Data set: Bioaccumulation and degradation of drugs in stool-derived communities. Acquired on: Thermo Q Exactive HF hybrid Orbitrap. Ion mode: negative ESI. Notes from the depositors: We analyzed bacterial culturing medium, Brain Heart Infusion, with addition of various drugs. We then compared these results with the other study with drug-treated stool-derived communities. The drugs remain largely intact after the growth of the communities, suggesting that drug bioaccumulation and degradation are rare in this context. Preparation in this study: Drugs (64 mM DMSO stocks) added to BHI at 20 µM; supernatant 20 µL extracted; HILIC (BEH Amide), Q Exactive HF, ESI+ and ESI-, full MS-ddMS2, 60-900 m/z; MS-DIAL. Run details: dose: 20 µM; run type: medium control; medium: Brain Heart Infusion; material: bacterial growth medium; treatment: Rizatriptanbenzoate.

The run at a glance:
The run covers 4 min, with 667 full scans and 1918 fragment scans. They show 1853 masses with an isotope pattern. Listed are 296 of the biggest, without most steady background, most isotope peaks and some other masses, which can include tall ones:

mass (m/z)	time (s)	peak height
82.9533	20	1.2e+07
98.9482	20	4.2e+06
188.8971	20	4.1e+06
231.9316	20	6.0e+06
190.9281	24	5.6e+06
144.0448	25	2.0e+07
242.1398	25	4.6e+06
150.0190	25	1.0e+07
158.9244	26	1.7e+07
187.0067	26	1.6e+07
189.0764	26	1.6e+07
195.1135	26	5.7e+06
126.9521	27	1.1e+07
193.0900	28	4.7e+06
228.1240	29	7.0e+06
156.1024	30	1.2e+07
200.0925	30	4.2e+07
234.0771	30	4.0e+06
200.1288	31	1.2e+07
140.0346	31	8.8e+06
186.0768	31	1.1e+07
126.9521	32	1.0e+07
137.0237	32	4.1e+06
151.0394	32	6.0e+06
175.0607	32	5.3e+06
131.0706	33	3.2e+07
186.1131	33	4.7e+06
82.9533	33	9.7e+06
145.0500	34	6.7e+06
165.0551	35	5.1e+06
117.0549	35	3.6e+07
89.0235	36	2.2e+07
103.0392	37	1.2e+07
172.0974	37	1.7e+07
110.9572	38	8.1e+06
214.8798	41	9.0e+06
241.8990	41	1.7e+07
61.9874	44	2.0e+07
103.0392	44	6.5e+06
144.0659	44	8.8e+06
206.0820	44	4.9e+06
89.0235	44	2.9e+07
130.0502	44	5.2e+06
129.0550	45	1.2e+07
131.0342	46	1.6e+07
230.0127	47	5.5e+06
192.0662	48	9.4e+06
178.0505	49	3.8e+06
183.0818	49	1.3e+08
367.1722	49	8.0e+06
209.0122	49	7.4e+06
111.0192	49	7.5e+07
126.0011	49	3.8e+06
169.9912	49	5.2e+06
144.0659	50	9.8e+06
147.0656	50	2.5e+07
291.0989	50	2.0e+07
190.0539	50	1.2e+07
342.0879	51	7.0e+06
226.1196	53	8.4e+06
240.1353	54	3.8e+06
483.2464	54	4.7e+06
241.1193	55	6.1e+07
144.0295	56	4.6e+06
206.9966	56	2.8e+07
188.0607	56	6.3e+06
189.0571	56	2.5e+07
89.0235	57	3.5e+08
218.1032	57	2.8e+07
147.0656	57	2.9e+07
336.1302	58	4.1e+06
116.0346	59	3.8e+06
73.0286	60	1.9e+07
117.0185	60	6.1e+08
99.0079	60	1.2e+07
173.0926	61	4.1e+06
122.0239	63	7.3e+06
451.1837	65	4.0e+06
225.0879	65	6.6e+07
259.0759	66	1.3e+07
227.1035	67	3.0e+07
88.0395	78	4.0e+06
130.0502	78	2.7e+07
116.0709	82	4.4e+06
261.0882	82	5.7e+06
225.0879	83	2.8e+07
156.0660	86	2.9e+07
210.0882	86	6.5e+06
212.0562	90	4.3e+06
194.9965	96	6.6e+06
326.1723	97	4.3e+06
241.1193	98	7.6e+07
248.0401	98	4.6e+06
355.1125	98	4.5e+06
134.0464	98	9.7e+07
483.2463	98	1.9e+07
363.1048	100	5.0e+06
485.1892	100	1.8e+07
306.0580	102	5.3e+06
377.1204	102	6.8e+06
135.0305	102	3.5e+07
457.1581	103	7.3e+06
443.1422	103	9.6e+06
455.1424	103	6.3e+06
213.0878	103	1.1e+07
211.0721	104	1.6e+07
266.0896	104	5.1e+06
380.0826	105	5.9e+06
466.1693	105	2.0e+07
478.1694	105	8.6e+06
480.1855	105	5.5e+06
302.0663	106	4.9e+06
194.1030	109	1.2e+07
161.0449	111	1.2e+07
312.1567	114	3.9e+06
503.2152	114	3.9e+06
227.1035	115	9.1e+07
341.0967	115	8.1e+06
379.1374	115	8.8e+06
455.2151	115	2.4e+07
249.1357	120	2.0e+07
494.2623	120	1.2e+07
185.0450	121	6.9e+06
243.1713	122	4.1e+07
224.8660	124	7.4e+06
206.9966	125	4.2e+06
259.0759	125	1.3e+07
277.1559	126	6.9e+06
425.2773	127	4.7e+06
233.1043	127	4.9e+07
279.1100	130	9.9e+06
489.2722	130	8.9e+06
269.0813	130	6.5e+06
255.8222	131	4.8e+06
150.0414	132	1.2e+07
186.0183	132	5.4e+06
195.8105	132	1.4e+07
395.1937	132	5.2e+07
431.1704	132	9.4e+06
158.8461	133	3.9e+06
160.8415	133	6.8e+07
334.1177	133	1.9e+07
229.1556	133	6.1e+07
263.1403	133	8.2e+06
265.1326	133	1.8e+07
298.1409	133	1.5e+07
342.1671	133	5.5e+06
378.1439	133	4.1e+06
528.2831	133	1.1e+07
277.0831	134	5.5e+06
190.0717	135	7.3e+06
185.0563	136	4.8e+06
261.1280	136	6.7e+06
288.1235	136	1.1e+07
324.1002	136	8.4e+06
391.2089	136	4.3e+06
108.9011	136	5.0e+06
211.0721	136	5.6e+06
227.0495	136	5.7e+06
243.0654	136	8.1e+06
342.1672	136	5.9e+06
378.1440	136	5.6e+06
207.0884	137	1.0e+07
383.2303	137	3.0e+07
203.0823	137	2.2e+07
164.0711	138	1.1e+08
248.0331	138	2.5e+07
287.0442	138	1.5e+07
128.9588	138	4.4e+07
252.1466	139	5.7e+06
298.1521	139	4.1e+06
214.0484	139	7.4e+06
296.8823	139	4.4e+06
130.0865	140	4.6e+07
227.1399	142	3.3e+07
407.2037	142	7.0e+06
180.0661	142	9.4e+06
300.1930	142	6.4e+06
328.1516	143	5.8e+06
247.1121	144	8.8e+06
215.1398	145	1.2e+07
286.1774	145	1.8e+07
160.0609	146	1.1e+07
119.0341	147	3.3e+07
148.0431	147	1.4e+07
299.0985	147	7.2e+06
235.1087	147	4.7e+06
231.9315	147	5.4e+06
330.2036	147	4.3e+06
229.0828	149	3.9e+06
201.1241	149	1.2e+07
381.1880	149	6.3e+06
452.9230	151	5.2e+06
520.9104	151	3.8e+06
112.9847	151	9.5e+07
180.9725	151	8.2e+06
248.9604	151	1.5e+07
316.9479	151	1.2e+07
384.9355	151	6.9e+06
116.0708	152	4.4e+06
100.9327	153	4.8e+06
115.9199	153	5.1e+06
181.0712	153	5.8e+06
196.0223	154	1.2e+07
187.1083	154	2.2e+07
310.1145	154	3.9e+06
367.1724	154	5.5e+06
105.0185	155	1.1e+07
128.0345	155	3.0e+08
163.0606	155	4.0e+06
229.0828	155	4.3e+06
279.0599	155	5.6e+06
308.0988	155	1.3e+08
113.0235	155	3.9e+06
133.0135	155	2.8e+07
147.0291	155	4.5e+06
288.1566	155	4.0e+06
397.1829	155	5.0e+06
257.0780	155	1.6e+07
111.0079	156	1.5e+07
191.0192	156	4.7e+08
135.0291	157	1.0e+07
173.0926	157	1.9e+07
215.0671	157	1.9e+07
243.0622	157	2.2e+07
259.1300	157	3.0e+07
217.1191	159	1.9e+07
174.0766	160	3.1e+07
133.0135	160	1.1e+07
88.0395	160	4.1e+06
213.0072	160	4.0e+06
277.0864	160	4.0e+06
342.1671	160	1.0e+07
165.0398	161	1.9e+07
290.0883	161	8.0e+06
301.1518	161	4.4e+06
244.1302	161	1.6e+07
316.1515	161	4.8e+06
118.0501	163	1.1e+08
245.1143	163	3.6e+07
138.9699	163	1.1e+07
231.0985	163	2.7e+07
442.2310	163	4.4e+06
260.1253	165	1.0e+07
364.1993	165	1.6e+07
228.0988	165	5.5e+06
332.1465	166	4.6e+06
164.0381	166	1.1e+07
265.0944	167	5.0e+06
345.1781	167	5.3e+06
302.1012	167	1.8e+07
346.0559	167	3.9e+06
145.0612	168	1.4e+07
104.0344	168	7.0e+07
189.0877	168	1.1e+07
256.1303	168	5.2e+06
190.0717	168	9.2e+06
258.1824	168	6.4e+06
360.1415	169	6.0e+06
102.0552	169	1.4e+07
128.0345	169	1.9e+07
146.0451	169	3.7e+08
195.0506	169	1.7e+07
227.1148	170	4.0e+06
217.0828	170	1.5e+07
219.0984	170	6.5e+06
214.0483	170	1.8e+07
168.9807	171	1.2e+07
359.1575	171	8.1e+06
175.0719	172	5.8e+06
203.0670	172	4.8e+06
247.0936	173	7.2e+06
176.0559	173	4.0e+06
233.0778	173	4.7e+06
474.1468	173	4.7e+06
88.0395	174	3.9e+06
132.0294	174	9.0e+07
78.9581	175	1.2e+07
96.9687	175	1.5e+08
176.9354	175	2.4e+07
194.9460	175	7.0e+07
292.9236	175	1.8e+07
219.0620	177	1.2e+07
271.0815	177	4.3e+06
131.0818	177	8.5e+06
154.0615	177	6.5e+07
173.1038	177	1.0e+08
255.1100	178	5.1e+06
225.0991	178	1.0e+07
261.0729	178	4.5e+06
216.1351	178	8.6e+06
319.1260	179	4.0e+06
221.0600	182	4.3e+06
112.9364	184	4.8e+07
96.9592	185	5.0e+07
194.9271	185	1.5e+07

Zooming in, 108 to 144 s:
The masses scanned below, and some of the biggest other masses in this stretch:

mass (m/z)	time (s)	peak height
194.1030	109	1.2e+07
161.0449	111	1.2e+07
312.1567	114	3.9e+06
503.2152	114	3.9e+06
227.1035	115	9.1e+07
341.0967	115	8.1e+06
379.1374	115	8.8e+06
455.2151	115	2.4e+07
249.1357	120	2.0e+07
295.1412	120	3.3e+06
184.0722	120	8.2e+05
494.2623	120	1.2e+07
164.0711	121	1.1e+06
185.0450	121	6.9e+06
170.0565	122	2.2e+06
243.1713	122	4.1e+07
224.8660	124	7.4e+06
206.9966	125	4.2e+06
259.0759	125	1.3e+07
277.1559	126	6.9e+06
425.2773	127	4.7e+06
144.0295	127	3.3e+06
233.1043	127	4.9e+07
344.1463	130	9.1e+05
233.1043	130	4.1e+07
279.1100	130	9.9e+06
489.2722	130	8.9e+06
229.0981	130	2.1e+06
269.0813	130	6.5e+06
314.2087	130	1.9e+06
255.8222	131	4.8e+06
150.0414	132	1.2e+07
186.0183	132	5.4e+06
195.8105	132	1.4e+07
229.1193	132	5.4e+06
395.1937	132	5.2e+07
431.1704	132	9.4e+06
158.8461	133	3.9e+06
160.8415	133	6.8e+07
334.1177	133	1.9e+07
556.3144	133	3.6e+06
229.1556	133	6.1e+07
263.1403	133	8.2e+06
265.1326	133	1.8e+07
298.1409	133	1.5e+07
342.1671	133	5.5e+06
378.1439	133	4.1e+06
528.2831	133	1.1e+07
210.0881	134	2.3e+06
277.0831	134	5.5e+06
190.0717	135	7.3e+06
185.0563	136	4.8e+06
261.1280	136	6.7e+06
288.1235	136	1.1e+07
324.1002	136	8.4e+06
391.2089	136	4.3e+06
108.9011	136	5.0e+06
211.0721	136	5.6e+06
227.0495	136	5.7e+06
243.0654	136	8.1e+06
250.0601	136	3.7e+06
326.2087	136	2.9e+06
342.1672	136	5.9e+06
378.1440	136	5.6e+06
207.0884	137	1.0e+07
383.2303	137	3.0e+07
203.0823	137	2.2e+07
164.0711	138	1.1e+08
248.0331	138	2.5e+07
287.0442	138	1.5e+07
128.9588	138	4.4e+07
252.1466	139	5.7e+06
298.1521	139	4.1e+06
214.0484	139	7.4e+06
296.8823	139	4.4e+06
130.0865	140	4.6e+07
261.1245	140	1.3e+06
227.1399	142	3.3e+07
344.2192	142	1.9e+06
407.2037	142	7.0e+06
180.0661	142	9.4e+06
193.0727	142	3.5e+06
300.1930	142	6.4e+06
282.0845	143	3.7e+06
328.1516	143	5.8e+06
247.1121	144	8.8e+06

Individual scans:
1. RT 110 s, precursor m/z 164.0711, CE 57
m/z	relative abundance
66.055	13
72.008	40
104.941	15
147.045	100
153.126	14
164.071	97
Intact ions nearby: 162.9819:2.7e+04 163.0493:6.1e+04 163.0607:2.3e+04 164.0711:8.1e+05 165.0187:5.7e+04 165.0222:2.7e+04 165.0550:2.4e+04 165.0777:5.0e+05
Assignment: C9H10NO2-; most likely C9H11NO2 as [M-H]-. No structure assigned.
Candidates for C9H11NO2 [M-H]-, with the chance of each:
Phenylalanine, NC(Cc1ccccc1)C(=O)O, p=41%
not listed, p=59%
Annotated peaks:
164.071 C9H10NO2- precursor
147.045 C9H7O2- (NH3 lost)
72.008 C2H2NO2- (C7H8 lost)

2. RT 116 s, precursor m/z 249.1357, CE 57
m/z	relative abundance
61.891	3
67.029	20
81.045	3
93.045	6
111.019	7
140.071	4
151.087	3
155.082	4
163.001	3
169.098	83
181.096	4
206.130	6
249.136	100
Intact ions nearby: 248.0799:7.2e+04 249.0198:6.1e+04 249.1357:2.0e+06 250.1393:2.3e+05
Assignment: Composition C12H17N4O2-; not identified further. Class: Carboxylic acids and derivatives.
Annotated peaks:
249.136 C12H17N4O2- precursor
206.130 C11H16N3O- (HNCO lost)
181.096 C9H13N2O2- (C3H4N2 lost)
169.098 C8H13N2O2- (C4H4N2 lost)
155.082 C7H11N2O2- (C5H6N2 lost)
140.071 C7H10NO2-
111.019 C4H3N2O2-
93.045 C5H5N2-
67.029 C3H3N2-

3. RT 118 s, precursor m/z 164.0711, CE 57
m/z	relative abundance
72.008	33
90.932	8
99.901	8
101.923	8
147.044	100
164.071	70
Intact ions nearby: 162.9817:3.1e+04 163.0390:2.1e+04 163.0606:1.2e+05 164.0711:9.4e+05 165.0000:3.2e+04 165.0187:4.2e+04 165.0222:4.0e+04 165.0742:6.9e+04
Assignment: Composition C9H10NO2-; not identified further.
Annotated peaks:
164.071 C9H10NO2- precursor
147.044 C9H7O2- (NH3 lost)
72.008 C2H2NO2- (C7H8 lost)

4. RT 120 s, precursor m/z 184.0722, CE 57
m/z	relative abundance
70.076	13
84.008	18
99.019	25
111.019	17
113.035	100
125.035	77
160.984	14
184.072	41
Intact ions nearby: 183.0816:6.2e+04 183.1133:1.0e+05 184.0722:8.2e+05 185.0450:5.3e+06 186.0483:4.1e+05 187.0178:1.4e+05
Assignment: C7H10N3O3-; most likely C7H11N3O3 as [M-H]-. No structure assigned.
Candidates for C7H11N3O3 [M-H]-, with the chance of each:
3-[(2S)-3,6-dioxopiperazin-2-yl]propanamide, NC(=O)CCC1NC(=O)CNC1=O (in silico), p=15%
2-(5-methyl-3,6-dioxopiperazin-2-yl)acetamide, CC1NC(=O)C(CC(N)=O)NC1=O, p=3%
not listed, p=82%
Annotated peaks:
184.072 C7H10N3O3- precursor
125.035 C5H5N2O2- (C2H5NO lost)
113.035 C4H5N2O2- (C3H5NO lost)
111.019 C4H3N2O2- (C3H7NO lost)
99.019 C3H3N2O2- (C4H7NO lost)
84.008 C3H2NO2-

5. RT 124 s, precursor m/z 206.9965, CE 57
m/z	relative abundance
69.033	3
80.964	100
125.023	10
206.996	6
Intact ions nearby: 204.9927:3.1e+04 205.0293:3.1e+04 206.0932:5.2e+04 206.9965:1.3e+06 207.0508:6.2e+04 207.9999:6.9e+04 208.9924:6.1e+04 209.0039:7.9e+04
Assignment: Composition C6H7O6S-; not identified further.
Annotated peaks:
206.996 C6H7O6S- precursor
125.023 C6H5O3- (H2O3S lost)
80.964 HO3S-

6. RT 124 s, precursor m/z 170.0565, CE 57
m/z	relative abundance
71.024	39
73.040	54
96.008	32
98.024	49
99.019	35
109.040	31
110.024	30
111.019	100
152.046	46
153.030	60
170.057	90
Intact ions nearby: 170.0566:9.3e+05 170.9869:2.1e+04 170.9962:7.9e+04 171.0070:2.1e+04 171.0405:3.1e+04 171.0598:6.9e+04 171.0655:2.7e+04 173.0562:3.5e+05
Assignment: Composition C6H8N3O3-; not identified further. Class: Carboxylic acids and derivatives.
Annotated peaks:
170.057 C6H8N3O3- precursor
153.030 C6H5N2O3- (NH3 lost)
152.046 C6H6N3O2- (H2O lost)
111.019 C4H3N2O2- (C2H5NO lost)
110.024 C5H4NO2- (CH4N2O lost)
109.040 C5H5N2O- (CH3NO2 lost)
99.019 C3H3N2O2- (C3H5NO lost)
98.024 C4H4NO2- (C2H4N2O lost)
96.008 C4H2NO2- (C2H6N2O lost)
73.040 C2H5N2O- (C4H3NO2 lost)
71.024 C2H3N2O- (C4H5NO2 lost)

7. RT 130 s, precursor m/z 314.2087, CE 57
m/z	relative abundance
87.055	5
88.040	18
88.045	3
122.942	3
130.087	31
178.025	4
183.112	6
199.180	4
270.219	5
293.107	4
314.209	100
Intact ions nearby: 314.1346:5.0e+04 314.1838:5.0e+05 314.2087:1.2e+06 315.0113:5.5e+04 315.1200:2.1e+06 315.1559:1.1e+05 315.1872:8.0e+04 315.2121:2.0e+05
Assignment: C15H28N3O4-; most likely C15H29N3O4 as [M-H]-. No structure assigned.
Candidates for C15H29N3O4 [M-H]-, with the chance of each:
Ala-Leu-Leu, CC(C)CC(NC(=O)C(CC(C)C)NC(=O)C(C)N)C(=O)O, p=20%
Ala-Ile-Ile, CCC(C)C(NC(=O)C(NC(=O)C(C)N)C(C)CC)C(=O)O, p=7%
Ala-Leu-Ile, CCC(C)C(NC(=O)C(CC(C)C)NC(=O)C(C)N)C(=O)O, p=7%
Ala-Ile-Leu, CCC(C)C(NC(=O)C(C)N)C(=O)NC(CC(C)C)C(=O)O, p=6%
not listed, p=60%
Annotated peaks:
314.209 C15H28N3O4- precursor
270.219 C14H28N3O2- (CO2 lost)
199.180 C11H23N2O-
183.112 C9H15N2O2-
130.087 C6H12NO2-
88.040 C3H6NO2-
87.055 C3H7N2O-

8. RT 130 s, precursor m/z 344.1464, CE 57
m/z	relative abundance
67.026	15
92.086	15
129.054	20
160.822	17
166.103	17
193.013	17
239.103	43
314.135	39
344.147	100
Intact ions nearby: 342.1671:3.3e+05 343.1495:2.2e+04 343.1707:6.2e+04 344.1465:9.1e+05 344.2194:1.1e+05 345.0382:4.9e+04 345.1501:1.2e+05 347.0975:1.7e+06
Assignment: Composition C14H22N3O7-; not identified further. This ion alone may not settle the call.
Annotated peaks:
344.147 C14H22N3O7- precursor
314.135 C13H20N3O6- (CH2O lost)
239.103 C11H15N2O4-
129.054 C6H9O3-

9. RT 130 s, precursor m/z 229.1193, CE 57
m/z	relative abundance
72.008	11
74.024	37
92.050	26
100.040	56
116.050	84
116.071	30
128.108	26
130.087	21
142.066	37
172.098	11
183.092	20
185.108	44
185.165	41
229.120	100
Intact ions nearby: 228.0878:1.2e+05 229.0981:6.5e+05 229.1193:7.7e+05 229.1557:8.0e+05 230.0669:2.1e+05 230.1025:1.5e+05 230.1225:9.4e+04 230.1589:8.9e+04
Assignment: C10H17N2O4-; most likely C10H18N2O4 as [M-H]-. No structure assigned. Class: Carboxylic acids and derivatives.
Annotated peaks:
229.120 C10H17N2O4- precursor
172.098 C8H14NO3- (C2H3NO lost)
130.087 C6H12NO2- (C4H5NO2 lost)
128.108 C7H14NO-
116.071 C5H10NO2-
116.050 C8H6N-
100.040 C4H6NO2-
92.050 C6H6N-
74.024 C2H4NO2-
72.008 C2H2NO2-

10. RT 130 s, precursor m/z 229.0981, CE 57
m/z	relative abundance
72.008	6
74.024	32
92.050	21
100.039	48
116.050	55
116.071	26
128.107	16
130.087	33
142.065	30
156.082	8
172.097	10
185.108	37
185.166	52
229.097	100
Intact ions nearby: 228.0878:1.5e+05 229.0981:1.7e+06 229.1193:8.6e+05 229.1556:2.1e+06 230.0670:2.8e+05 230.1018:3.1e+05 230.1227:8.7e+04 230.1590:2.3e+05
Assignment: Composition C13H13N2O2-; not identified further. Class: Harmala alkaloids.
Annotated peaks:
229.097 C13H13N2O2- precursor
185.108 C12H13N2- (CO2 lost)
156.082 C11H10N- (C2H3NO2 lost)
142.065 C10H8N- (C3H5NO2 lost)
116.050 C8H6N-
100.039 C4H6NO2-
92.050 C6H6N-
74.024 C2H4NO2-
72.008 C2H2NO2-

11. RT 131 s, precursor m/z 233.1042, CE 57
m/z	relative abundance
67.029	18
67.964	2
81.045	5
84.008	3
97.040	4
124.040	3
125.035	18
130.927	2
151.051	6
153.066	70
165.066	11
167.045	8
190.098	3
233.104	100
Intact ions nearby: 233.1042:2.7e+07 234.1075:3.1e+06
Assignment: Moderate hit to Cyclo(his-pro), O=C1NC(Cc2cnc[nH]2)C(=O)N2CCCC12; C11H14N4O2 as [M-H]-. The formula is firmer than the structure.
Annotated peaks:
233.104 C11H13N4O2- precursor
190.098 C10H12N3O- (HNCO lost)
165.066 C8H9N2O2- (C3H4N2 lost)
153.066 C7H9N2O2- (C4H4N2 lost)
151.051 C7H7N2O2- (C4H6N2 lost)
125.035 C5H5N2O2-
124.040 C6H6NO2-
97.040 C4H5N2O-
84.008 C3H2NO2-
81.045 C4H5N2-
67.029 C3H3N2-

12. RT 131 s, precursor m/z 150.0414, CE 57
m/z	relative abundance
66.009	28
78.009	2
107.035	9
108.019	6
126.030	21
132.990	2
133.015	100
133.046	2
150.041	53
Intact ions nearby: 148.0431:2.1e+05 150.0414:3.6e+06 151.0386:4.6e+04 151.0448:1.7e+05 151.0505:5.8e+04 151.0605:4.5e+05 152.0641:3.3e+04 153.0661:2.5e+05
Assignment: Neutral formula C5H5N5O ([M-H]-); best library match guanine, SMILES Nc1nc2nc[nH]c2c(=O)[nH]1. No standard was run, so an isomer is possible. Belongs to Organoheterocyclic compounds / Imidazopyrimidines.
Annotated peaks:
150.041 C5H4N5O- precursor
108.019 C4H2N3O- (CH2N2 lost)
107.035 C4H3N4- (HNCO lost)
78.009 C3N3- (C2H4N2O lost)

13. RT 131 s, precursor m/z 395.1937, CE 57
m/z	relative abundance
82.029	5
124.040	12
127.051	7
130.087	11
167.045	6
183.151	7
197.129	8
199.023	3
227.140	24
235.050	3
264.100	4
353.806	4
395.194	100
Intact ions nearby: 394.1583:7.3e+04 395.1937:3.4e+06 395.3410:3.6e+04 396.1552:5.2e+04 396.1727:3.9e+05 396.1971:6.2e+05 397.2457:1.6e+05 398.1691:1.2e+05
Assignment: Composition C18H27N4O6-; not identified further.
Annotated peaks:
395.194 C18H27N4O6- precursor
197.129 C10H17N2O2-
167.045 C7H7N2O3-
130.087 C6H12NO2-
127.051 C5H7N2O2-
124.040 C6H6NO2-
82.029 C4H4NO-

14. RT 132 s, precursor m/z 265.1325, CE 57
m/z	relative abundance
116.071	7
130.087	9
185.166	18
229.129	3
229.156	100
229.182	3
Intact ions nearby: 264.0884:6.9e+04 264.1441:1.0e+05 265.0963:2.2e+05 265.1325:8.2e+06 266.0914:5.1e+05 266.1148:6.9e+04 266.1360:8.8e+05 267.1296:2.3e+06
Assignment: C11H22ClN2O3-; most likely C11H22N2O3 as [M+Cl]-. No structure assigned. Class: Carboxylic acids and derivatives.
Candidates for C11H22N2O3 [M+Cl]-, with the chance of each:
Valylleucine, CC(C)CC(NC(=O)C(N)C(C)C)C(=O)O, p=27%
ValylIsoleucine, CCC(C)C(NC(=O)C(N)C(C)C)C(=O)O, p=14%
Leucylvaline, CC(C)CC(N)C(=O)NC(C(=O)O)C(C)C, p=4%
not listed, p=55%
Annotated peaks:
229.156 C11H21N2O3- (HCl lost)
185.166 C10H21N2O- (CHClO2 lost)
130.087 C6H12NO2-
116.071 C5H10NO2-

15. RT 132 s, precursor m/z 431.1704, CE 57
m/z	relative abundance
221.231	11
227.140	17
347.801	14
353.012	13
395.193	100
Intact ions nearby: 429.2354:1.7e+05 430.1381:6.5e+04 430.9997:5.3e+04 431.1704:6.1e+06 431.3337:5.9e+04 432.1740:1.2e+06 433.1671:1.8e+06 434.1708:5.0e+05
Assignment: C18H28ClN4O6-; most likely C18H28N4O6 as [M+Cl]-. No structure assigned. Class: Polypeptides. This ion alone may not settle the call.
Annotated peaks:
395.193 C18H27N4O6- (HCl lost)

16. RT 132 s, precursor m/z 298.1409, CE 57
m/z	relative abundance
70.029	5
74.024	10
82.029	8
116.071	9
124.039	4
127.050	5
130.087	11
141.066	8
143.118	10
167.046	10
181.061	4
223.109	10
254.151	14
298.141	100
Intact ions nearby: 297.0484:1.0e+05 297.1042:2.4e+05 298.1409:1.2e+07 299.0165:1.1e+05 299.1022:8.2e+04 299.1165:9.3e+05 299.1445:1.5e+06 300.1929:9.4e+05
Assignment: Composition C13H20N3O5-; not identified further.
Annotated peaks:
298.141 C13H20N3O5- precursor
254.151 C12H20N3O3- (CO2 lost)
223.109 C11H15N2O3- (C2H5NO2 lost)
181.061 C8H9N2O3-
167.046 C7H7N2O3-
143.118 C7H15N2O-
141.066 C6H9N2O2-
130.087 C6H12NO2-
127.050 C5H7N2O2-
124.039 C6H6NO2-
116.071 C5H10NO2-
82.029 C4H4NO-
74.024 C2H4NO2-
70.029 C3H4NO-

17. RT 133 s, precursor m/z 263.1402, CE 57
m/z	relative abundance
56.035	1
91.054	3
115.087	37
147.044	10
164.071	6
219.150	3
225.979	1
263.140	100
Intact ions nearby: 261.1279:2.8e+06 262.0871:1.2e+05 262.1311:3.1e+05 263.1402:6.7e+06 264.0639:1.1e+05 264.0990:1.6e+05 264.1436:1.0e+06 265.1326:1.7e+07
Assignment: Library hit: Valylphenylalanine; C14H20N2O3; [M-H]-; CC(C)C(N)C(=O)NC(Cc1ccccc1)C(=O)O. (Organic acids and derivatives > Carboxylic acids and derivatives).
Annotated peaks:
263.140 C14H19N2O3- precursor
219.150 C13H19N2O- (CO2 lost)
164.071 C9H10NO2- from *NC(Cc1ccccc1)C(=O)O
147.044 C9H7O2- from *C(Cc1ccccc1)C(=O)O
115.087 C5H11N2O- from *NC(=O)C(N)C(C)C
91.054 C7H7- from *Cc1ccccc1

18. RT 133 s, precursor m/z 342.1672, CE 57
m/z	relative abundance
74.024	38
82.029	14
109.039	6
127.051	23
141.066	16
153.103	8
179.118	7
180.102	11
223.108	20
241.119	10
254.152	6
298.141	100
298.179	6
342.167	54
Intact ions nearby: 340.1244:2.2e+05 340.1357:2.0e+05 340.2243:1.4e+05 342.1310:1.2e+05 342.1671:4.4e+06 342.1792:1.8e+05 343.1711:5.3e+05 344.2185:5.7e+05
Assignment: C15H24N3O6-; most likely C15H25N3O6 as [M-H]-. No structure assigned.
Candidates for C15H25N3O6 [M-H]-, with the chance of each:
CC(C)CC(NC(=O)C1CCC(=O)N1)C(=O)NC(C(=O)O)C(C)O (in silico), p=6%
CCC(C)C(NC(=O)C1CCC(=O)N1)C(=O)NC(C(=O)O)C(C)O (in silico), p=5%
not listed, p=89%
Annotated peaks:
342.167 C15H24N3O6- precursor
298.141 C13H20N3O5- (C2H4O lost)
241.119 C11H17N2O4-
223.108 C11H15N2O3-
180.102 C10H14NO2-
179.118 C10H15N2O-
153.103 C8H13N2O-
141.066 C6H9N2O2-
127.051 C5H7N2O2-
109.039 C5H5N2O-
82.029 C4H4NO-
74.024 C2H4NO2-

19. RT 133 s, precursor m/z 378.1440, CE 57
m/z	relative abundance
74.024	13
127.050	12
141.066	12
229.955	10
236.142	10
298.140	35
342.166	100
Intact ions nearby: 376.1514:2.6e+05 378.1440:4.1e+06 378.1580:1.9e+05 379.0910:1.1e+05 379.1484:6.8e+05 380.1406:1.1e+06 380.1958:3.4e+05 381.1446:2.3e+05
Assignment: Comes out with scan 18, and together they fit one molecule, C15H25N3O6, as [M-H]- there and [M+Cl]- here. The ion is then C15H25ClN3O6-.
Annotated peaks:
342.166 C15H24N3O6- (HCl lost)
236.142 C11H23ClNO2-
141.066 C6H9N2O2-
127.050 C5H7N2O2-
74.024 C2H4NO2-

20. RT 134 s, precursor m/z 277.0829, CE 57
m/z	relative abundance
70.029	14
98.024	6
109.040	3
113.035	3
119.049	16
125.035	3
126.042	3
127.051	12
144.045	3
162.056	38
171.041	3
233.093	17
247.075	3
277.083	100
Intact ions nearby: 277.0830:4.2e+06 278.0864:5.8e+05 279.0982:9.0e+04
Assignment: C13H13N2O5-; most likely C13H14N2O5 as [M-H]-. No structure assigned.
Candidates for C13H14N2O5 [M-H]-, with the chance of each:
O=C(O)CC1NC(=O)C(Cc2ccc(O)cc2)NC1=O (in silico), p=18%
not listed, p=82%
Annotated peaks:
277.083 C13H13N2O5- precursor
233.093 C12H13N2O3- (CO2 lost)
171.041 C6H7N2O4-
162.056 C9H8NO2-
144.045 C9H6NO-
127.051 C5H7N2O2-
125.035 C5H5N2O2-
119.049 C8H7O-
113.035 C4H5N2O2-
109.040 C5H5N2O-
98.024 C4H4NO2-
70.029 C3H4NO-

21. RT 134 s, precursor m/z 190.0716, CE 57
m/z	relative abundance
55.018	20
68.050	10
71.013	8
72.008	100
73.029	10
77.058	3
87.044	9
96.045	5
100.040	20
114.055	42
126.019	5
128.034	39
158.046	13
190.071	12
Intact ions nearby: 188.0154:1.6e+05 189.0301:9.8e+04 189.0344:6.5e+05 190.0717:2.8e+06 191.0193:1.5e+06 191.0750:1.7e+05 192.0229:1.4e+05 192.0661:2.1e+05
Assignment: C7H12NO5-; most likely C7H13NO5 as [M-H]-. No structure assigned. Class: Carboxylic acids and derivatives.
Candidates for C7H13NO5 [M-H]-, with the chance of each:
COC(=O)C(C)NC(CO)C(=O)O (in silico), p=7%
COC(=O)C(CO)NC(C)C(=O)O (in silico), p=3%
not listed, p=90%
Annotated peaks:
190.071 C7H12NO5- precursor
158.046 C6H8NO4- (CH4O lost)
128.034 C5H6NO3- (C2H6O2 lost)
126.019 C5H4NO3-
114.055 C5H8NO2- (C2H4O3 lost)
100.040 C4H6NO2- (C3H6O3 lost)
96.045 C5H6NO- (C2H6O4 lost)
87.044 C4H7O2-
73.029 C3H5O2-
72.008 C2H2NO2-
71.013 C3H3O2-
68.050 C4H6N-
55.018 C3H3O-

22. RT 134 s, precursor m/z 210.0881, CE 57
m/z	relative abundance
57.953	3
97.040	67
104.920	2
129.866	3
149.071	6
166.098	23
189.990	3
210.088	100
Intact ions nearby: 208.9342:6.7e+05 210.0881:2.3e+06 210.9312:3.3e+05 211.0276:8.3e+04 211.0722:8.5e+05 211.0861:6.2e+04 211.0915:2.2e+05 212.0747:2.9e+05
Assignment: C9H12N3O3-; most likely C9H13N3O3 as [M-H]-. No structure assigned.
Annotated peaks:
210.088 C9H12N3O3- precursor
166.098 C8H12N3O- (CO2 lost)
149.071 C8H9N2O- (CH3NO2 lost)
97.040 C4H5N2O-

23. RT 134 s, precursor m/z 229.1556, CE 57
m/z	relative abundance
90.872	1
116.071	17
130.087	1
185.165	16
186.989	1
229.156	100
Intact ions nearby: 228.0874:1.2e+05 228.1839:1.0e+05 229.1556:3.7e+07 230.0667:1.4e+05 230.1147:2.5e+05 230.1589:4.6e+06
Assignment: Comes out with scan 14, and together they fit one molecule, C11H22N2O3, as [M+Cl]- there and [M-H]- here. That would make the ion C11H21N2O3-.
Candidates for C11H22N2O3 [M-H]-, with the chance of each:
Leucylvaline, CC(C)CC(N)C(=O)NC(C(=O)O)C(C)C, p=27%
H-Ile-Val-OH, CCC(C)C(N)C(=O)NC(C(=O)O)C(C)C, p=12%
not listed, p=61%
Annotated peaks:
229.156 C11H21N2O3- precursor
185.165 C10H21N2O- (CO2 lost)
130.087 C6H12NO2- (C5H9NO lost)
116.071 C5H10NO2-

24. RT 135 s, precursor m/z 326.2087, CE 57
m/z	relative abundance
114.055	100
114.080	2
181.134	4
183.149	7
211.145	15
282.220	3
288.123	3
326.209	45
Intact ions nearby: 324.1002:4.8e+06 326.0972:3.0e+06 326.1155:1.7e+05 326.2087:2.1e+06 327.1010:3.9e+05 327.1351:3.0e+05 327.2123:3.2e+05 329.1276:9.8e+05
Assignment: C16H28N3O4-; most likely C16H29N3O4 as [M-H]-. No structure assigned. Class: Carboxylic acids and derivatives.
Annotated peaks:
326.209 C16H28N3O4- precursor
211.145 C11H19N2O2-
183.149 C10H19N2O-
181.134 C10H17N2O-
114.055 C5H8NO2-

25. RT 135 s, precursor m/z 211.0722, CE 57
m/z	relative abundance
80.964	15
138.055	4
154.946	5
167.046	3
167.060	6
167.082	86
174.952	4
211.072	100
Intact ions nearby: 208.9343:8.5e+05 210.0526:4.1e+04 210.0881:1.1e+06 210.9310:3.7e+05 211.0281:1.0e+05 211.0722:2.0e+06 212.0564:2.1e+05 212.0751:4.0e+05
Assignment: C9H11N2O4-; most likely C9H12N2O4 as [M-H]-. No structure assigned.
Annotated peaks:
211.072 C9H11N2O4- precursor
167.082 C8H11N2O2- (CO2 lost)
138.055 C7H8NO2- (C2H3NO2 lost)

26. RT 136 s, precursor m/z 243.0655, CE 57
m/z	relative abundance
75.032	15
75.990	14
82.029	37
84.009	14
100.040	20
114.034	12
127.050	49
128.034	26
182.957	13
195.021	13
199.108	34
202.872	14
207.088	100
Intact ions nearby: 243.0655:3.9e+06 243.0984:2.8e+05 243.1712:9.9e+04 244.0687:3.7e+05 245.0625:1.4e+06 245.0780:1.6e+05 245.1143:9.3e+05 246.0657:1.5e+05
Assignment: C9H12ClN4O2-; most likely C9H12N4O2 as [M+Cl]-. No structure assigned. Class: Carboxylic acids and derivatives. This ion alone may not settle the call.
Annotated peaks:
207.088 C9H11N4O2- (HCl lost)
127.050 C5H7N2O2-
100.040 C4H6NO2-
84.009 C3H2NO2-
82.029 C4H4NO-

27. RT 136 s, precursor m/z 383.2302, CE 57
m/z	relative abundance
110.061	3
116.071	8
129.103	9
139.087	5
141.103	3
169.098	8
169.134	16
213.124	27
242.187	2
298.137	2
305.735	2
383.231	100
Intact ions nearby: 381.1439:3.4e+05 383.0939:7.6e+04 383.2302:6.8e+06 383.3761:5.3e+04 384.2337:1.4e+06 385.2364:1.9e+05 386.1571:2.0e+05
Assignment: Composition C18H31N4O5-; not identified further. Class: Polypeptides.
Annotated peaks:
383.231 C18H31N4O5- precursor
298.137 C13H20N3O5- (C5H11N lost)
213.124 C10H17N2O3-
169.134 C9H17N2O-
169.098 C8H13N2O2-
141.103 C7H13N2O-
139.087 C7H11N2O-
129.103 C6H13N2O-
116.071 C5H10NO2-
110.061 C6H8NO-

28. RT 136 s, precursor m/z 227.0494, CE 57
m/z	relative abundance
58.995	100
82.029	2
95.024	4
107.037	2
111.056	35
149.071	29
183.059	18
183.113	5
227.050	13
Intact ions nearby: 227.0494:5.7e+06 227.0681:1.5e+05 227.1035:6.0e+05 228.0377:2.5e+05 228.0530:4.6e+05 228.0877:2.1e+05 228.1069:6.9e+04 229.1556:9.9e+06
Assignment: C9H11N2O3S-; most likely C9H12N2O3S as [M-H]-. No structure assigned.
Annotated peaks:
227.050 C9H11N2O3S- precursor
183.059 C8H11N2OS- (CO2 lost)
149.071 C8H9N2O- (CH2O2S lost)
111.056 C5H7N2O-
95.024 C4H3N2O-
58.995 C2H3S-

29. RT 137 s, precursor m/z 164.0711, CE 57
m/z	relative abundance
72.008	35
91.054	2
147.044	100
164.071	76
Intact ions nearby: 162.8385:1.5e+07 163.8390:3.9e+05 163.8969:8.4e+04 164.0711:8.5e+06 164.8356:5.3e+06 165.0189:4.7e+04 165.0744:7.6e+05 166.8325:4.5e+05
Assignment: Composition C9H10NO2-; not identified further.
Annotated peaks:
164.071 C9H10NO2- precursor
147.044 C9H7O2- (NH3 lost)
72.008 C2H2NO2- (C7H8 lost)

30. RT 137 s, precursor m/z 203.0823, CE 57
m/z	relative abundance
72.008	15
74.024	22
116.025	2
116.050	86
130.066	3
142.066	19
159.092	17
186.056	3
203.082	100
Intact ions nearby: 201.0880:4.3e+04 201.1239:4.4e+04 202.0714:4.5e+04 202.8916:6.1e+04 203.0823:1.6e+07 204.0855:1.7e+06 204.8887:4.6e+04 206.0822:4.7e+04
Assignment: [M-H]-, C11H12N2O2, NC(Cc1c[nH]c2ccccc12)C(=O)O, Tryptophan [level 2] Stereochemistry is not determined. Belongs to Organoheterocyclic compounds > Indoles and derivatives.
Annotated peaks:
203.082 C11H11N2O2- precursor
186.056 C11H8NO2- (NH3 lost)
159.092 C10H11N2- (CO2 lost)
142.066 C10H8N- (CH3NO2 lost)
130.066 C9H8N- from *Cc1c[nH]c2ccccc12
116.050 C8H6N- from *c1c[nH]c2ccccc12
74.024 C2H4NO2- glycinate
72.008 C2H2NO2-

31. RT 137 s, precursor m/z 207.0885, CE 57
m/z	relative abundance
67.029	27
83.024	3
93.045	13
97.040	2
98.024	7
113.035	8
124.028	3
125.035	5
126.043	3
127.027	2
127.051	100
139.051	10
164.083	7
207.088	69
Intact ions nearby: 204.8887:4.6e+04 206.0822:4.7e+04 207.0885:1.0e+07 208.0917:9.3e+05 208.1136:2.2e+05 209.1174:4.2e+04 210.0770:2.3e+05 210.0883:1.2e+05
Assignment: Comes out with scan 26, and the two masses fit one molecule, C9H12N4O2, as [M+Cl]- there and [M-H]- here. The ion is then C9H11N4O2-.
Candidates for C9H12N4O2 [M-H]-, with the chance of each:
3-(1H-imidazol-5-ylmethyl)-6-methylpiperazine-2,5-dione, CC1NC(=O)C(Cc2cnc[nH]2)NC1=O (in silico), p=15%
not listed, p=85%
Annotated peaks:
207.088 C9H11N4O2- precursor
164.083 C8H10N3O- (HNCO lost)
139.051 C6H7N2O2- (C3H4N2 lost)
127.051 C5H7N2O2- (C4H4N2 lost)
125.035 C5H5N2O2- (C4H6N2 lost)
113.035 C4H5N2O2- (C5H6N2 lost)
98.024 C4H4NO2-
93.045 C5H5N2-
67.029 C3H3N2-

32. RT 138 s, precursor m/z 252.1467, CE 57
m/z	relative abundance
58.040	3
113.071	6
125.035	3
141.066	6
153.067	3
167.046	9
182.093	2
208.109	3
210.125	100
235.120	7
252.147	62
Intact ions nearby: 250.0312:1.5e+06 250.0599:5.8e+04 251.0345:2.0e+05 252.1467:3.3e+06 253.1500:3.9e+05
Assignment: [M-H]- of C11H19N5O2; a weak lead is Verpacamide A, NC(N)=NCCCC1NC(=O)C2CCCN2C1=O or something close to it. Class: Carboxylic acids and derivatives.
Annotated peaks:
252.147 C11H18N5O2- precursor
235.120 C11H15N4O2- (NH3 lost)
210.125 C10H16N3O2- (CH2N2 lost)
141.066 C6H9N2O2-
113.071 C5H9N2O-

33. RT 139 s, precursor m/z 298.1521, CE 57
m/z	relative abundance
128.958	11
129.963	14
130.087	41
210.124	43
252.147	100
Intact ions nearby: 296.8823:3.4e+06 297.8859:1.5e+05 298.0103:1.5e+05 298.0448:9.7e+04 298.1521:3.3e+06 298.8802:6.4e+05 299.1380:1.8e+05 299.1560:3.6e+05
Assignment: Appears at about the same time as scan 32, and together they fit one molecule, C11H19N5O2, as [M-H]- there and [M+HCOO]- here. That would make the ion C12H20N5O4-.
Annotated peaks:
252.147 C11H18N5O2- (CH2O2 lost)
210.124 C10H16N3O2- (C2H4N2O2 lost)
130.087 C6H12NO2-

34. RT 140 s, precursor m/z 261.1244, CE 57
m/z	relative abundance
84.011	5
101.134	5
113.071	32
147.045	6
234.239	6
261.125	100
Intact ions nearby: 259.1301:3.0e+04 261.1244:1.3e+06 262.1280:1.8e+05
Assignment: C14H17N2O3-; most likely C14H18N2O3 as [M-H]-. No structure assigned. Class: Carboxylic acids and derivatives.
Candidates for C14H18N2O3 [M-H]-, with the chance of each:
Prolylyphenylalanine, O=C(O)C(Cc1ccccc1)NC(=O)C1CCCN1, p=38%
not listed, p=62%
Annotated peaks:
261.125 C14H17N2O3- precursor
147.045 C9H7O2-
113.071 C5H9N2O-

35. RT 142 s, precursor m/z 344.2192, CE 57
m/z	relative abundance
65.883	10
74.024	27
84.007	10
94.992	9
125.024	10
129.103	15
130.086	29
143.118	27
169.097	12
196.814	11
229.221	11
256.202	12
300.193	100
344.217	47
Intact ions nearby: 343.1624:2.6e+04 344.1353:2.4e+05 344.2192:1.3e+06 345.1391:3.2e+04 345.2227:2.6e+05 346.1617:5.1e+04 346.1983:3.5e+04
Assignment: C16H30N3O5-; most likely C16H31N3O5 as [M-H]-. No structure assigned.
Candidates for C16H31N3O5 [M-H]-, with the chance of each:
Ile-Ile-Thr, CCC(C)C(N)C(=O)NC(C(=O)NC(C(=O)O)C(C)O)C(C)CC, p=8%
Ile-Leu-Thr, CCC(C)C(N)C(=O)NC(CC(C)C)C(=O)NC(C(=O)O)C(C)O, p=5%
Leu-Leu-Thr, CC(C)CC(N)C(=O)NC(CC(C)C)C(=O)NC(C(=O)O)C(C)O, p=5%
Leu-Ile-Thr, CCC(C)C(NC(=O)C(N)CC(C)C)C(=O)NC(C(=O)O)C(C)O, p=5%
not listed, p=77%
Annotated peaks:
344.217 C16H30N3O5- precursor
300.193 C14H26N3O4- (C2H4O lost)
256.202 C13H26N3O2- (C3H4O3 lost)
169.097 C8H13N2O2-
143.118 C7H15N2O-
130.086 C6H12NO2-
129.103 C6H13N2O-
125.024 C6H5O3-
84.007 C3H2NO2-
74.024 C2H4NO2-

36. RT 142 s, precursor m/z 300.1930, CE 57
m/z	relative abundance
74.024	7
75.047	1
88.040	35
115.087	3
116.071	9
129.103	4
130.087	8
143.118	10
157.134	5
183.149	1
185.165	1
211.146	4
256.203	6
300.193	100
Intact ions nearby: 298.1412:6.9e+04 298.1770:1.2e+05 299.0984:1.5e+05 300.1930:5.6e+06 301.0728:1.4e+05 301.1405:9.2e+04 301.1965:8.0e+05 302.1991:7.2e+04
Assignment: C14H26N3O4-; most likely C14H27N3O4 as [M-H]-. No structure assigned.
Candidates for C14H27N3O4 [M-H]-, with the chance of each:
Leu-Val-Ala, CC(C)CC(N)C(=O)NC(C(=O)NC(C)C(=O)O)C(C)C, p=9%
Ile-Val-Ala, CCC(C)C(N)C(=O)NC(C(=O)NC(C)C(=O)O)C(C)C, p=3%
not listed, p=88%
Annotated peaks:
300.193 C14H26N3O4- precursor
256.203 C13H26N3O2- (CO2 lost)
211.146 C11H19N2O2- (C3H7NO2 lost)
183.149 C10H19N2O-
157.134 C8H17N2O-
143.118 C7H15N2O-
130.087 C6H12NO2-
129.103 C6H13N2O-
116.071 C5H10NO2-
115.087 C5H11N2O-
88.040 C3H6NO2-
74.024 C2H4NO2-

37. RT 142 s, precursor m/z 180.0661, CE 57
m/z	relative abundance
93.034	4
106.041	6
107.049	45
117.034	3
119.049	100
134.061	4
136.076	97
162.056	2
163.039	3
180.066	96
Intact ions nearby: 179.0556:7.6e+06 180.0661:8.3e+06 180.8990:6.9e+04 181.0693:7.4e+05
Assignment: C9H10NO3-; most likely C9H11NO3 as [M-H]-. No structure assigned.
Annotated peaks:
180.066 C9H10NO3- precursor
136.076 C8H10NO- (CO2 lost)
134.061 C8H8NO- (CH2O2 lost)
119.049 C8H7O- (CH3NO2 lost)
107.049 C7H7O- (C2H3NO2 lost)
93.034 C6H5O- (C3H5NO2 lost)

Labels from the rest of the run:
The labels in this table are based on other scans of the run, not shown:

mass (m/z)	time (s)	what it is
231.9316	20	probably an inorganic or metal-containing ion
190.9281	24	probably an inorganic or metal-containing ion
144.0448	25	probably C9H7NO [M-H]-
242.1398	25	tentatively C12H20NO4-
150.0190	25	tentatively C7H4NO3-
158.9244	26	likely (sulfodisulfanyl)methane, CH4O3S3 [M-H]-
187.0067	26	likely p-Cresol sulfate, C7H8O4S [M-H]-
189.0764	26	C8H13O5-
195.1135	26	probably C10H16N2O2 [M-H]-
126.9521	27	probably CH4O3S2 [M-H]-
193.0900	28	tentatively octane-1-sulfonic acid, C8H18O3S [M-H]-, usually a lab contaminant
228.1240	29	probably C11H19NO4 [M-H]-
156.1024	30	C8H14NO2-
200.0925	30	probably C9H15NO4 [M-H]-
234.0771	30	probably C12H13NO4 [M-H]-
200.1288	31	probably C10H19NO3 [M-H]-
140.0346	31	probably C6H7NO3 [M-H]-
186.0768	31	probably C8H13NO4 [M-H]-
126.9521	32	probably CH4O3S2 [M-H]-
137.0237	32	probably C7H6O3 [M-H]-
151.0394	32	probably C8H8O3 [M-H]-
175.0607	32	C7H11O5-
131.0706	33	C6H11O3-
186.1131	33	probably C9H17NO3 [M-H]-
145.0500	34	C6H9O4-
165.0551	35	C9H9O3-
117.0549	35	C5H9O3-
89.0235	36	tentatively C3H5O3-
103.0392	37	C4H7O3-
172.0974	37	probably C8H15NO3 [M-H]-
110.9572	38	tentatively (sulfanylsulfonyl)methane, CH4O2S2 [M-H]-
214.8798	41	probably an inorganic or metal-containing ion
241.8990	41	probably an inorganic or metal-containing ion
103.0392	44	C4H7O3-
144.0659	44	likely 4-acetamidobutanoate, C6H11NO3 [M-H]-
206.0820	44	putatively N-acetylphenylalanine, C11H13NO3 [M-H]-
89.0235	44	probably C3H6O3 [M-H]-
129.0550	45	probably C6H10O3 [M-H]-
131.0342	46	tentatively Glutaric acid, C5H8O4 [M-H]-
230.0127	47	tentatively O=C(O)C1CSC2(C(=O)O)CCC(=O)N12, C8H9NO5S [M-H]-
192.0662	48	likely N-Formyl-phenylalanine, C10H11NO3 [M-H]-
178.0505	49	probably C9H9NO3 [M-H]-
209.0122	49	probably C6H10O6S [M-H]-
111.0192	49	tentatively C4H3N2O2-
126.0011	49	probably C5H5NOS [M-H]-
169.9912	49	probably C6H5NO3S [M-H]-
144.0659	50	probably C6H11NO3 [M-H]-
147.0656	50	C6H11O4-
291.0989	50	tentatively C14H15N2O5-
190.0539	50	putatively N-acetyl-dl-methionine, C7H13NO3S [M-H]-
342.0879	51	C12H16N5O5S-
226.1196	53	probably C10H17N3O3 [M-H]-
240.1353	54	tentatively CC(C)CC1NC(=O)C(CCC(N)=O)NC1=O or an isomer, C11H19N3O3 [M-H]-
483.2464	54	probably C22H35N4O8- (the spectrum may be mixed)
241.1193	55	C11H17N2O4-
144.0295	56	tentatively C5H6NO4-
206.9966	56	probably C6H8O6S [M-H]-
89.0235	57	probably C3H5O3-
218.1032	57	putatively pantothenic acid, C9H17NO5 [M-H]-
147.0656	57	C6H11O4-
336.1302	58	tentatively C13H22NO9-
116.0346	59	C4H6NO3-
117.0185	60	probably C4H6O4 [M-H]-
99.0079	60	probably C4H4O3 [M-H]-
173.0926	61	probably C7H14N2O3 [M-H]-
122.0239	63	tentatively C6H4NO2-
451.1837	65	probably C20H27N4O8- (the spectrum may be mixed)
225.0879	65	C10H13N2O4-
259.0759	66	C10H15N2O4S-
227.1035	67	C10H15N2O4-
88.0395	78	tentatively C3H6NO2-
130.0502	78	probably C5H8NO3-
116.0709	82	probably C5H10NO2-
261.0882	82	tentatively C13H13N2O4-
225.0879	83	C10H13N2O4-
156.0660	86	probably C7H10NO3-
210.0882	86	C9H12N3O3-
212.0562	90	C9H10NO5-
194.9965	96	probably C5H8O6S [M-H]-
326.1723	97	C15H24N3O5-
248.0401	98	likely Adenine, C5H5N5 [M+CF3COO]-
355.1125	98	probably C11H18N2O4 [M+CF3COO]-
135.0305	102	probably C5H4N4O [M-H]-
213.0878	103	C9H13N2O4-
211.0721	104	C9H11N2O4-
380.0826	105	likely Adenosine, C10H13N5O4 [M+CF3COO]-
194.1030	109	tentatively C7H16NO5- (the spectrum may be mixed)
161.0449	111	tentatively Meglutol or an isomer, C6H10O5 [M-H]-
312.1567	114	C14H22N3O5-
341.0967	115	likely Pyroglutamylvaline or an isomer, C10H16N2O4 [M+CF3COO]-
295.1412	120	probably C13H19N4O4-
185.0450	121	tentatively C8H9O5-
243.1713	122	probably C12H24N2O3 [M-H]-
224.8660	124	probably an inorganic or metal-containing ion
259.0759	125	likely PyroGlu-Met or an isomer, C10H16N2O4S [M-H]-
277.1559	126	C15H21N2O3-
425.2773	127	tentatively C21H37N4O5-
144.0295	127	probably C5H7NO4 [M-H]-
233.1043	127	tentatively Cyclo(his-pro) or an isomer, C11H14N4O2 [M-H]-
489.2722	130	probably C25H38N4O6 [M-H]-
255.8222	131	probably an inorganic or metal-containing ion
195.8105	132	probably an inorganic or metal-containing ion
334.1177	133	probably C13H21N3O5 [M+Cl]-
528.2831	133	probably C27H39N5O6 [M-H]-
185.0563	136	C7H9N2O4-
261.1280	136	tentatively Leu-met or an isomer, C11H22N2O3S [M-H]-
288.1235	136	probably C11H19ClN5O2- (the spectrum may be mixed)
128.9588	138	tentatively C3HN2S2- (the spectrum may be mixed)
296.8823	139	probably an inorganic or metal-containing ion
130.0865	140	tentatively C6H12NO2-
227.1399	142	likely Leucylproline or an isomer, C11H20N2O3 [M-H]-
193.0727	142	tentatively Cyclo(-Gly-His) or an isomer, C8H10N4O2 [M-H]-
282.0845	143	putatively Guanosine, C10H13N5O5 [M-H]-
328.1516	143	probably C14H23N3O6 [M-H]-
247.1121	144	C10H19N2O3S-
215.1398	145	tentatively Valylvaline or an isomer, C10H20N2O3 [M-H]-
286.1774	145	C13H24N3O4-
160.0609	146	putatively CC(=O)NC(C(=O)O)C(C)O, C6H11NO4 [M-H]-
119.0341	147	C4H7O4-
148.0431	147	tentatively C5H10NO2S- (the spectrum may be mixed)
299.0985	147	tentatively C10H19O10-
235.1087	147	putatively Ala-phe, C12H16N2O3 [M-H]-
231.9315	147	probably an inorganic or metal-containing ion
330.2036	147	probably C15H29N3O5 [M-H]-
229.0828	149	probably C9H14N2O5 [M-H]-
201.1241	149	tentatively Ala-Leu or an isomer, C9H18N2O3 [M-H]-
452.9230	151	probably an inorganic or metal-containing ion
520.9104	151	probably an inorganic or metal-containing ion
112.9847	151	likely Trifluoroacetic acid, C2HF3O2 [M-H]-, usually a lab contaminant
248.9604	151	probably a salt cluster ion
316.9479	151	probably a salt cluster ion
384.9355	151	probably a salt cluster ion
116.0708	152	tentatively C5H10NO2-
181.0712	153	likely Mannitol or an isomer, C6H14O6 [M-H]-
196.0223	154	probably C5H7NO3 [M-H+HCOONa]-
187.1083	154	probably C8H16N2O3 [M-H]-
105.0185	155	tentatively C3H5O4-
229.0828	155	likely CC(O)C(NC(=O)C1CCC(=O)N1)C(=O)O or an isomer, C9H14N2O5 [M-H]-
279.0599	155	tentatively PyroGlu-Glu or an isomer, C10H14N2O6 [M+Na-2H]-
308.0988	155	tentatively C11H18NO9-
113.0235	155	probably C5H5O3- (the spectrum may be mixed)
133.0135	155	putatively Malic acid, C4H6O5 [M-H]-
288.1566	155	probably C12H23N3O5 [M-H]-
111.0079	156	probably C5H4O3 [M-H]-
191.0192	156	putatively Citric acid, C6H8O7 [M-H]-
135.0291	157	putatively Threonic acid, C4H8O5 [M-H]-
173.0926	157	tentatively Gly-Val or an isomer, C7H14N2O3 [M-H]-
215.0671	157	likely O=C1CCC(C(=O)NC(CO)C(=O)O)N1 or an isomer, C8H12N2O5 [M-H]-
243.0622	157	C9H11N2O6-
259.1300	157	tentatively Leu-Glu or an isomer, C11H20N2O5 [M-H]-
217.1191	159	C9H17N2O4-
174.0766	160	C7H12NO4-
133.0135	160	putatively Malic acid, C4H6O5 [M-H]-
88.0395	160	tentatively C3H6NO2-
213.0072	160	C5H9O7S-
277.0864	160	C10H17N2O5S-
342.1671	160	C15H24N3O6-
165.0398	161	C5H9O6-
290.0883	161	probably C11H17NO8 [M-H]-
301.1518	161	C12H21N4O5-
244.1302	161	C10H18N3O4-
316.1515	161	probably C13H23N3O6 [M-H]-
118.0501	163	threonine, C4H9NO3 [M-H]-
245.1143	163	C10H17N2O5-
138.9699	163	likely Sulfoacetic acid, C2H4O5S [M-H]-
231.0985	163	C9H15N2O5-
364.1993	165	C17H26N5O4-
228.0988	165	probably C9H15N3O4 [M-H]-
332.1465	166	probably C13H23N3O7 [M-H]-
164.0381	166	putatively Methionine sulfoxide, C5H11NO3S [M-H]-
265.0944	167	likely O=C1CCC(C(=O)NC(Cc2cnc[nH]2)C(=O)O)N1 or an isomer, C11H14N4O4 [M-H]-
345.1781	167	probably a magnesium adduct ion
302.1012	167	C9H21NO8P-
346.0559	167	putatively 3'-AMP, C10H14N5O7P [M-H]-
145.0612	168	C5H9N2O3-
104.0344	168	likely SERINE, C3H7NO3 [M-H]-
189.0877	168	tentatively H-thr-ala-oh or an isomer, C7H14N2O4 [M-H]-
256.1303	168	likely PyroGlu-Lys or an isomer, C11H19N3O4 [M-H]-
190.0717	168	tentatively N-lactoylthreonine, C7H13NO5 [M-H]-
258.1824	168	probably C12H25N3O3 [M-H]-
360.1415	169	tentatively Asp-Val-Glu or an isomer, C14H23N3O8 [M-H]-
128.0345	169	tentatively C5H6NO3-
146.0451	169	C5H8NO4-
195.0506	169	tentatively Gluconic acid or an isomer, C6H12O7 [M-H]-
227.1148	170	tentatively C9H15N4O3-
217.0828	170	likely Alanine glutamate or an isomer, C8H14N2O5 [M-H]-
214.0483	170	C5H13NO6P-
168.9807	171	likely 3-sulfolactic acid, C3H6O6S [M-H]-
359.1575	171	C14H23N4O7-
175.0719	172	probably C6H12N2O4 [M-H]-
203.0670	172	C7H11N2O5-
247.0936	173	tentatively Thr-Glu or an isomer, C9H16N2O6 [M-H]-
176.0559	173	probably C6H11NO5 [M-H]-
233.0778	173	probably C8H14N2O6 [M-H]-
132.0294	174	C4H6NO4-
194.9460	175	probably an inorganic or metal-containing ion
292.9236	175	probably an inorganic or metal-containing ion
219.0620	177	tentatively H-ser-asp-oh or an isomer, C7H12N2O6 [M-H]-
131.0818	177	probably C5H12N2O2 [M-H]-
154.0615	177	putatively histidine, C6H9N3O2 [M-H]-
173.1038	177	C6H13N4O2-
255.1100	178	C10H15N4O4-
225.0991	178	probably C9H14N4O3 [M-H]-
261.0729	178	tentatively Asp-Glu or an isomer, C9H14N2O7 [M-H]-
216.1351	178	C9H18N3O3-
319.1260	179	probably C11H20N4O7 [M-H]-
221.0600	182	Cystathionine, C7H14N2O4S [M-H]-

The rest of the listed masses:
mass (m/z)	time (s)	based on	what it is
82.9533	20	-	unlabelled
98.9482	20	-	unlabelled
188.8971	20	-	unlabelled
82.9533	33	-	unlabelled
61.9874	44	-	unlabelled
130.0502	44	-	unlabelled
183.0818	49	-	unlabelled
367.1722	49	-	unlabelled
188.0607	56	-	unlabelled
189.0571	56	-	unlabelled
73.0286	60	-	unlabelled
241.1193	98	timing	probably [M-H]- of the molecule that gives 355.1125 (C11H18N2O4)
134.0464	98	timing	probably [M-H]- of the molecule that gives 248.0401 (likely Adenine)
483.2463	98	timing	probably [2M-H]- of the molecule that gives 355.1125 (C11H18N2O4)
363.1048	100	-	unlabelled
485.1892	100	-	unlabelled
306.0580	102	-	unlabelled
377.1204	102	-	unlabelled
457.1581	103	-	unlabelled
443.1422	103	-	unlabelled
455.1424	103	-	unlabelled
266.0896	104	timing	probably [M-H]- of the molecule that gives 380.0826 (likely Adenosine)
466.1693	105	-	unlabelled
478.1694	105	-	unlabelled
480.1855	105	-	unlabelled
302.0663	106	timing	probably [M+Cl]- of the molecule that gives 380.0826 (likely Adenosine)
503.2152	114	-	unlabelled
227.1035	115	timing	probably [M-H]- of the molecule that gives 341.0967 (likely Pyroglutamylvaline or an isomer)
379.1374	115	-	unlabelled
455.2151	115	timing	probably [2M-H]- of the molecule that gives 341.0967 (likely Pyroglutamylvaline or an isomer)
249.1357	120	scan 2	C12H17N4O2-
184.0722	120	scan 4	probably C7H11N3O3 [M-H]-
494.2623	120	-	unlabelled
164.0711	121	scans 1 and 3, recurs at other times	probably C9H11NO2 [M-H]- (perhaps background, or a peak's tail)
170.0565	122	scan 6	C6H8N3O3-
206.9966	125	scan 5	C6H7O6S-
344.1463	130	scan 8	probably C14H22N3O7-
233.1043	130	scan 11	tentatively Cyclo(his-pro) or an isomer, C11H14N4O2 [M-H]-
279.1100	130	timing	probably [M+HCOO]- of the molecule that gives 233.1043 (tentatively Cyclo(his-pro) or an isomer)
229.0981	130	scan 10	C13H13N2O2-
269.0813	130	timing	probably [M+Cl]- of the molecule that gives 233.1043 (tentatively Cyclo(his-pro) or an isomer)
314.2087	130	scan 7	probably C15H29N3O4 [M-H]-
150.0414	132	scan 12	putatively guanine, C5H5N5O [M-H]-
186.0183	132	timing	probably [M+Cl]- of the molecule that gives 150.0414 (putatively guanine)
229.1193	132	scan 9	probably C10H18N2O4 [M-H]-
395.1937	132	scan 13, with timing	probably [M-H]- of the molecule that gives 431.1704 (C18H28N4O6)
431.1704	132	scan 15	probably C18H28N4O6 [M+Cl]-
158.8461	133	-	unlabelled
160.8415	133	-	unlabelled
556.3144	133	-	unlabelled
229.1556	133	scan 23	probably C11H22N2O3 [M-H]-
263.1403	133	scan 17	putatively Valylphenylalanine, C14H20N2O3 [M-H]-
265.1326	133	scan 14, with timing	probably [M+Cl]- of the molecule that gives 229.1556 (C11H22N2O3)
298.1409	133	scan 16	C13H20N3O5-
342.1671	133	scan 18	probably C15H25N3O6 [M-H]-
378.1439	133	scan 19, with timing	probably [M+Cl]- of the molecule that gives 342.1671 (C15H25N3O6)
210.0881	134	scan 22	probably C9H13N3O3 [M-H]-
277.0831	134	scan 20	probably C13H14N2O5 [M-H]-
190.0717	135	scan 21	probably C7H13NO5 [M-H]-
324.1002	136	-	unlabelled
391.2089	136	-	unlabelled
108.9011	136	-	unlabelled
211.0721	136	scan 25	probably C9H12N2O4 [M-H]-
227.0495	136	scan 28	probably C9H12N2O3S [M-H]-
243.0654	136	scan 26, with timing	probably [M+Cl]- of the molecule that gives 207.0884 (C9H12N4O2)
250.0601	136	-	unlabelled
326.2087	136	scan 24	probably C16H29N3O4 [M-H]-
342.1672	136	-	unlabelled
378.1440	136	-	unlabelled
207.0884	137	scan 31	probably C9H12N4O2 [M-H]-
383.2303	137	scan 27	C18H31N4O5-
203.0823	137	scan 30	putatively Tryptophan, C11H12N2O2 [M-H]-
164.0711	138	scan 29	C9H10NO2-
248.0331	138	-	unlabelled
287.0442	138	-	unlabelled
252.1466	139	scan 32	tentatively Verpacamide A or an isomer, C11H19N5O2 [M-H]-
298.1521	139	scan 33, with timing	probably [M+HCOO]- of the molecule that gives 252.1466 (tentatively Verpacamide A or an isomer)
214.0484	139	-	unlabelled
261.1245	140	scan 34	probably C14H18N2O3 [M-H]-
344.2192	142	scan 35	probably C16H31N3O5 [M-H]-
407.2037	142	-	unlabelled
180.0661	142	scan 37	probably C9H11NO3 [M-H]-
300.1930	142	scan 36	probably C14H27N3O4 [M-H]-
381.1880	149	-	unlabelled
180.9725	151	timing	probably [M-H+HCOONa]- of the molecule that gives 112.9847 (likely Trifluoroacetic acid), usually a lab contaminant
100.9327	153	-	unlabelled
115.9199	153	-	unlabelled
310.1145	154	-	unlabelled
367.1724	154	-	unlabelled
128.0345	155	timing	probably [M-H]- of the molecule that gives 196.0223 (C5H7NO3)
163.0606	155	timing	probably [M-H-H2O]- of the molecule that gives 181.0712 (likely Mannitol or an isomer)
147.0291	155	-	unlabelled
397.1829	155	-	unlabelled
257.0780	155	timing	probably [M-H]- of the molecule that gives 279.0599 (tentatively PyroGlu-Glu or an isomer)
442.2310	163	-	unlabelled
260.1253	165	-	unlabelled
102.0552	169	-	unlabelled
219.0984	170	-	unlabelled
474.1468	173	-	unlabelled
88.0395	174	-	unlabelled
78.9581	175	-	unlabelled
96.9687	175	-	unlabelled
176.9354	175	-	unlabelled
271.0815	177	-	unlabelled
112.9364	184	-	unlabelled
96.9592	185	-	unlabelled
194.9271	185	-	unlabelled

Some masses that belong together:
- At 98 s, 2 masses probably come from one molecule, likely Adenine (C5H5N5): 248.0401 [M+CF3COO]- and 134.0464 [M-H]-.
- At 98 s, 3 masses probably come from one molecule, C11H18N2O4: 355.1125 [M+CF3COO]-, 241.1193 [M-H]- and 483.2463 [2M-H]-.
- At 105 s, 3 masses probably come from one molecule, likely Adenosine (C10H13N5O4): 380.0826 [M+CF3COO]-, 266.0896 [M-H]- and 302.0663 [M+Cl]-.
- At 115 s, 3 masses probably come from one molecule, likely Pyroglutamylvaline or an isomer (C10H16N2O4): 341.0967 [M+CF3COO]-, 227.1035 [M-H]- and 455.2151 [2M-H]-.
- At 130 s, 3 masses probably come from one molecule, tentatively Cyclo(his-pro) or an isomer (C11H14N4O2): 233.1043 [M-H]-, 279.1100 [M+HCOO]- and 269.0813 [M+Cl]-.
- At 132 s, 2 masses probably come from one molecule, putatively guanine (C5H5N5O): 150.0414 [M-H]- and 186.0183 [M+Cl]-.
- At 132 s, 2 masses probably come from one molecule, C18H28N4O6: 431.1704 [M+Cl]- and 395.1937 [M-H]-.
- At 133 s, 2 masses probably come from one molecule, C11H22N2O3: 229.1556 [M-H]- and 265.1326 [M+Cl]-.
- At 133 s, 2 masses probably come from one molecule, C15H25N3O6: 342.1671 [M-H]- and 378.1439 [M+Cl]-.
- At 137 s, 2 masses probably come from one molecule, C9H12N4O2: 207.0884 [M-H]- and 243.0654 [M+Cl]-.
- At 139 s, 2 masses probably come from one molecule, tentatively Verpacamide A or an isomer (C11H19N5O2): 252.1466 [M-H]- and 298.1521 [M+HCOO]-.
- At 151 s, 2 masses probably come from one molecule, likely Trifluoroacetic acid (C2HF3O2), usually a lab contaminant: 112.9847 [M-H]- and 180.9725 [M-H+HCOONa]-.
- At 153 s, 2 masses probably come from one molecule, likely Mannitol or an isomer (C6H14O6): 181.0712 [M-H]- and 163.0606 [M-H-H2O]-.
- At 154 s, 2 masses probably come from one molecule, C5H7NO3: 196.0223 [M-H+HCOONa]- and 128.0345 [M-H]-.
- At 155 s, 2 masses probably come from one molecule, tentatively PyroGlu-Glu or an isomer (C10H14N2O6): 279.0599 [M+Na-2H]- and 257.0780 [M-H]-.